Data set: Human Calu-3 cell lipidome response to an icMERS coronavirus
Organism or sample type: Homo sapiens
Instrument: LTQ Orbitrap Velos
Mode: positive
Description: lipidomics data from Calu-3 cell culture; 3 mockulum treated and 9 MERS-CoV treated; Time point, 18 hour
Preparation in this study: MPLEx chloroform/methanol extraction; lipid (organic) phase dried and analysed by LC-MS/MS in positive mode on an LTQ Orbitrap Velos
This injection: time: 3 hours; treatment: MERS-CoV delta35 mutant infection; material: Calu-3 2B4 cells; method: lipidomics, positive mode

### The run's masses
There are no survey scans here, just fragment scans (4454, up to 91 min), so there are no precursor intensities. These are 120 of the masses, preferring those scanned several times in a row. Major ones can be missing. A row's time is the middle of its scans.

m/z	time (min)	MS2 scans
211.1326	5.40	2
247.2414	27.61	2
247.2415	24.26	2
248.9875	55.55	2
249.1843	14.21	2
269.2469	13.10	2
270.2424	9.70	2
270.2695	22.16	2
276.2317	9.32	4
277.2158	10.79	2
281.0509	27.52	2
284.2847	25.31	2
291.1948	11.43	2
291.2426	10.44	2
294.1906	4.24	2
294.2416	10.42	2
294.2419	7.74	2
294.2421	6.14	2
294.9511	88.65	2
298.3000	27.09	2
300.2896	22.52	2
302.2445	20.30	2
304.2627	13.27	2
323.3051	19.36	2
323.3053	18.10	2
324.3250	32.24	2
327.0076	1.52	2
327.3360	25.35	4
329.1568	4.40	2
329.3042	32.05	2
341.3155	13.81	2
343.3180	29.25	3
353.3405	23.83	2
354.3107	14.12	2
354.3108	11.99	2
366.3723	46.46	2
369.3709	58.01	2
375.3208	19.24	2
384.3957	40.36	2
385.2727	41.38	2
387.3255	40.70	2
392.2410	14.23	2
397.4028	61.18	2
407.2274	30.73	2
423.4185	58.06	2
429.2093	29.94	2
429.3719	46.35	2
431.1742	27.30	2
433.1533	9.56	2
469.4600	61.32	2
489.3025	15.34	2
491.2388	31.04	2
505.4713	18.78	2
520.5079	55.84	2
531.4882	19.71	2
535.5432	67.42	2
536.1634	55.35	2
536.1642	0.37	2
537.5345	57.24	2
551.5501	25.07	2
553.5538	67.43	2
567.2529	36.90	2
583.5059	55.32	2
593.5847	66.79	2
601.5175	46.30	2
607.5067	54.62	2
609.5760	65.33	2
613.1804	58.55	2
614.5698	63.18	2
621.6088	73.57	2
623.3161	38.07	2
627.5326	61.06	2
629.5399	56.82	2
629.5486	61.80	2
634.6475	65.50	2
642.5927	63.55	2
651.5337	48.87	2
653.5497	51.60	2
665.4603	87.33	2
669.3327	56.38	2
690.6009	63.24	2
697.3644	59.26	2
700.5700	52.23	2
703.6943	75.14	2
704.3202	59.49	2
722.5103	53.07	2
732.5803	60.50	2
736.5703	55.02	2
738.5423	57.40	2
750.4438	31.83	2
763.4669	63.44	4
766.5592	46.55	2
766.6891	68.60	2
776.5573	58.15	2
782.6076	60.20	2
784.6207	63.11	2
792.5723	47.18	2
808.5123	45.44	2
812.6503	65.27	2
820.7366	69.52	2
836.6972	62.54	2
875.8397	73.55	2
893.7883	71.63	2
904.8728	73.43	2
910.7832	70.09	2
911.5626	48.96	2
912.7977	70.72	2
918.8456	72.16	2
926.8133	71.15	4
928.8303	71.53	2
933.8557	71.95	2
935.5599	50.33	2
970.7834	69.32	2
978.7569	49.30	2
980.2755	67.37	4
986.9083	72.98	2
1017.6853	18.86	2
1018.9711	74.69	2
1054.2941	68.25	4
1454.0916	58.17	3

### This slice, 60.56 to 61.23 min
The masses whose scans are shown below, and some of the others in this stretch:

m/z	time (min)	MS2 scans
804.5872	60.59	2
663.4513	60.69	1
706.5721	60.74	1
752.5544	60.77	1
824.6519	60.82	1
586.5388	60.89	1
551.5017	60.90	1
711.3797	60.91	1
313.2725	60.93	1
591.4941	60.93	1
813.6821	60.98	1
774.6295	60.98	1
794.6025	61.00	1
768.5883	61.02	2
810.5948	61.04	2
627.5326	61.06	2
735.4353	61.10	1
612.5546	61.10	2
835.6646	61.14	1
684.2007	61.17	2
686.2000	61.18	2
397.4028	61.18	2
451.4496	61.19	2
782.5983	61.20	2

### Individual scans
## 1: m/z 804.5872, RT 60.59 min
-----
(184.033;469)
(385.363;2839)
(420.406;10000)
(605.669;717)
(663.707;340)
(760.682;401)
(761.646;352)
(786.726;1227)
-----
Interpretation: Composition C47H83NO7P+; not identified further. This scan alone may not settle the call. Much of the strong signal is not assigned to this ion.

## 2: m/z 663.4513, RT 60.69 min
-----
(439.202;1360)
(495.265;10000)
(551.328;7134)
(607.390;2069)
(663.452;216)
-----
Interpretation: Likely Tris(2,4-di-tert-butylphenyl)phosphate, CC(C)(C)c1ccc(OP(=O)(Oc2ccc(C(C)(C)C)cc2C(C)(C)C)Oc2ccc(C(C)(C)C)cc2C(C)(C)C)c(C(C)(C)C)c1 or a close isomer (C42H63O4P, [M+H]+). (p = 0.75).
Ranked candidates for C42H63O4P [M+H]+: Tris(2,4-di-tert-butylphenyl)phosphate, CC(C)(C)c1ccc(OP(=O)(Oc2ccc(C(C)(C)C)cc2C(C)(C)C)Oc2ccc(C(C)(C)C)cc2C(C)(C)C)c(C(C)(C)C)c1 0.40; tris(3,5-ditert-butylphenyl) phosphate, CC(C)(C)c1cc(OP(=O)(Oc2cc(C(C)(C)C)cc(C(C)(C)C)c2)Oc2cc(C(C)(C)C)cc(C(C)(C)C)c2)cc(C(C)(C)C)c1 0.04; not listed 0.56
Peak assignments: m/z 439.202 C26H32O4P+; m/z 495.265 C30H40O4P+; m/z 551.328 C34H48O4P+; m/z 607.390 C38H56O4P+; m/z 663.452 C42H64O4P+ precursor

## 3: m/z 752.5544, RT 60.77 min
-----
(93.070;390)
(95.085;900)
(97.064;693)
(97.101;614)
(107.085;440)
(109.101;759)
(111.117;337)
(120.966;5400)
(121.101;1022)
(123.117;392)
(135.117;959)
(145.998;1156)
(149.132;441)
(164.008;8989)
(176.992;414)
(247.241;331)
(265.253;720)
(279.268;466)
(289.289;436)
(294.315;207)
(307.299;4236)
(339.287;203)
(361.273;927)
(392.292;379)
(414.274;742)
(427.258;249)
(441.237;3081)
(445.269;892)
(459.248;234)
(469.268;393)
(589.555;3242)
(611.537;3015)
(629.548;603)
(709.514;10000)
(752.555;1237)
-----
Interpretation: Mass differences fit C2H8NO4P to 611.537. Fragments with one fitting formula: 135.117 C10H15+, 121.101 C9H13+, 109.101 C8H13+, 97.101 C7H13+, 97.064 C6H9O+, 95.085 C7H11+.

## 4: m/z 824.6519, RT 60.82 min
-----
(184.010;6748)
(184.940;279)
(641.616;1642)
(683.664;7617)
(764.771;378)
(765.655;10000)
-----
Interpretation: Best ion formula, uncertain: C48H91NO7P+. This scan alone may not settle the call.

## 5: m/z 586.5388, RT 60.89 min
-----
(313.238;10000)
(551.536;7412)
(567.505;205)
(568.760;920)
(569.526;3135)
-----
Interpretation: Composition C35H72NO5+; not identified further. This scan alone may not settle the call. Much of the strong signal is not assigned to this ion.

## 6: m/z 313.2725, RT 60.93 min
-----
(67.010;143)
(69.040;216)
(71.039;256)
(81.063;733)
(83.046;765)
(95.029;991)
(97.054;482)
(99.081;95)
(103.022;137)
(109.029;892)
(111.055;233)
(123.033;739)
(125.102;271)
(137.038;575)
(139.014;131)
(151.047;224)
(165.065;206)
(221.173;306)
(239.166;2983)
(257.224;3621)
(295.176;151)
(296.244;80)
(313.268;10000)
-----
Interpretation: Fragments with one fitting formula: 111.055 C5H7N2O+, 109.029 C6H5O2+.

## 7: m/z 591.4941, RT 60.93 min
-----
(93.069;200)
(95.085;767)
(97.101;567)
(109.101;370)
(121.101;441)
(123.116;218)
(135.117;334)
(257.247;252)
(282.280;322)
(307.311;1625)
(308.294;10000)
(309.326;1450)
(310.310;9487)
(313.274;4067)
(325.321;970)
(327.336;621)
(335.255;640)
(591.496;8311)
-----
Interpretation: Best ion formula, uncertain: C35H68NaO5+. Much of the strong signal is not assigned to this ion.

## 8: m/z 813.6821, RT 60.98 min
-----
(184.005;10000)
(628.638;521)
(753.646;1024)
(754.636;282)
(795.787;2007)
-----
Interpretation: Best ion formula, uncertain: C47H94N2O6P+. This scan alone may not settle the call.

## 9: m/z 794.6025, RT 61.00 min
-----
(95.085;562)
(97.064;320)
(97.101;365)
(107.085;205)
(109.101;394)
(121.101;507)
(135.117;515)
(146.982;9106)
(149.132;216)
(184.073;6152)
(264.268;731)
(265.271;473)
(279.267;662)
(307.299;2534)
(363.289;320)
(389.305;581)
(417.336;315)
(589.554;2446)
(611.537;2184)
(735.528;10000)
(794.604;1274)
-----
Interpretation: Tentatively the lipid PC O-36:2 (C44H86NO7P, [M+Na]+). (p = 0.66).
Peak assignments: m/z 95.085 C7H11+; m/z 121.101 C9H13+; m/z 135.117 C10H15+; m/z 146.982 C2H5NaO4P+; m/z 264.268 C18H34N+; m/z 279.267 C19H35O+; m/z 307.299 C21H39O+; m/z 389.305 C25H41O3+; m/z 735.528 C41H77NaO7P+; m/z 794.604 C44H86NNaO7P+ precursor

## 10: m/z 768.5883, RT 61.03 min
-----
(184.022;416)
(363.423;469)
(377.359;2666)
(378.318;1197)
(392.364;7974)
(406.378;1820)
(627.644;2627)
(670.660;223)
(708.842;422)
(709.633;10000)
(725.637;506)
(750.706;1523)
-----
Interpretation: Best ion formula, uncertain: C44H83NO7P+. Much of the strong signal is not assigned to this ion.

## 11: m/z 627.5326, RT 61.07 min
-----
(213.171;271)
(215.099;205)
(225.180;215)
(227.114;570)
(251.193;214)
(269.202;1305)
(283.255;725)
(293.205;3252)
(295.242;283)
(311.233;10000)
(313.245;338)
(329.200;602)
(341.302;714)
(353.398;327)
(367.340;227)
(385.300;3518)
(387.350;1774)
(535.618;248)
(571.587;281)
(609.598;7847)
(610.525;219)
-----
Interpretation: Composition C41H71O4+; not identified further. This scan alone may not settle the call. Much of the strong signal is not assigned to this ion.

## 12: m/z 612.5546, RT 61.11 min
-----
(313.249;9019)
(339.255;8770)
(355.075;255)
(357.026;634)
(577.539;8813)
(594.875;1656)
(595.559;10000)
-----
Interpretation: Composition C37H74NO5+; not identified further. This scan alone may not settle the call. Much of the strong signal is not assigned to this ion.

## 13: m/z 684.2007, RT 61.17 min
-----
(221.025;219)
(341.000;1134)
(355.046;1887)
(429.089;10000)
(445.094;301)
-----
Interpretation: Likely siloxane background ion. This scan alone may not settle the call. (p = 0.93)

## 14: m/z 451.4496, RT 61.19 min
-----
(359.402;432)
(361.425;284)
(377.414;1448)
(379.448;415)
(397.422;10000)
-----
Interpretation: Best ion formula, uncertain: C30H59O2+. This ion alone may not settle the call.

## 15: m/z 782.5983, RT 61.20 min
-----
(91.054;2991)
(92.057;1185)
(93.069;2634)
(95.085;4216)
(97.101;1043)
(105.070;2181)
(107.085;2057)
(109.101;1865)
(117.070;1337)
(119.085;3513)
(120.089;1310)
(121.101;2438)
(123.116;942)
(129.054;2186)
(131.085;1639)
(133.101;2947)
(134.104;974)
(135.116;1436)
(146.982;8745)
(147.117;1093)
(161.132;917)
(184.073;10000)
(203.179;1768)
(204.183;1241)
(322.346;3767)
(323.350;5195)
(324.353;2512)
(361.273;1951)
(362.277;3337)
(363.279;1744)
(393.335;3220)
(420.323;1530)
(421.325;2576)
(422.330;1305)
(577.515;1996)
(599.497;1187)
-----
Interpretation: Fragments with one fitting formula: 161.132 C12H17+, 147.117 C11H15+, 135.116 C10H15+, 133.101 C10H13+, 131.085 C10H11+, 129.054 C6H9O3+, 123.116 C9H15+, 121.101 C9H13+, 119.085 C9H11+, 117.070 C9H9+, 109.101 C8H13+, 107.085 C8H11+, 105.070 C8H9+, 97.101 C7H13+, 95.085 C7H11+, 93.069 C7H9+, 91.054 C7H7+. Possible markers: 91.054 (benzyl or tropylium).

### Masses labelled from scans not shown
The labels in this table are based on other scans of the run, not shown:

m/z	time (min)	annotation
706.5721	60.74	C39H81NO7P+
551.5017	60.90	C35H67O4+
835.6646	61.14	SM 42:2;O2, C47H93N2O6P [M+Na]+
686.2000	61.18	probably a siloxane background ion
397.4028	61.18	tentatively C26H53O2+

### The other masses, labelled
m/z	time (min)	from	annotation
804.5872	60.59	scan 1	probably C47H83NO7P+ (the spectrum may be mixed)
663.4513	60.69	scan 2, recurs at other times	likely Tris(2,4-di-tert-butylphenyl)phosphate or an isomer, C42H63O4P [M+H]+, usually a lab contaminant (perhaps background, or a peak's tail)
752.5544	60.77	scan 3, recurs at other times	unlabelled (perhaps background, or a peak's tail)
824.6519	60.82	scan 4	tentatively C48H91NO7P+
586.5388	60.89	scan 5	probably C35H72NO5+ (the spectrum may be mixed)
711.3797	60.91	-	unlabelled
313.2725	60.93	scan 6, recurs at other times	unlabelled (perhaps background, or a peak's tail)
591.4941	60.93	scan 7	tentatively C35H68NaO5+ (the spectrum may be mixed)
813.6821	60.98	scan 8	tentatively C47H94N2O6P+
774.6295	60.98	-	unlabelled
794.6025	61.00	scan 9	tentatively PC O-36:2, C44H86NO7P [M+Na]+
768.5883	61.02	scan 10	tentatively C44H83NO7P+ (the spectrum may be mixed)
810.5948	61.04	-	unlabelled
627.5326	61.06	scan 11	probably C41H71O4+ (the spectrum may be mixed)
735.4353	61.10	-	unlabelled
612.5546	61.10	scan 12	probably C37H74NO5+ (the spectrum may be mixed)
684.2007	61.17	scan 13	probably a siloxane background ion
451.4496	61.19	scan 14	tentatively C30H59O2+
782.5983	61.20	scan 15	unlabelled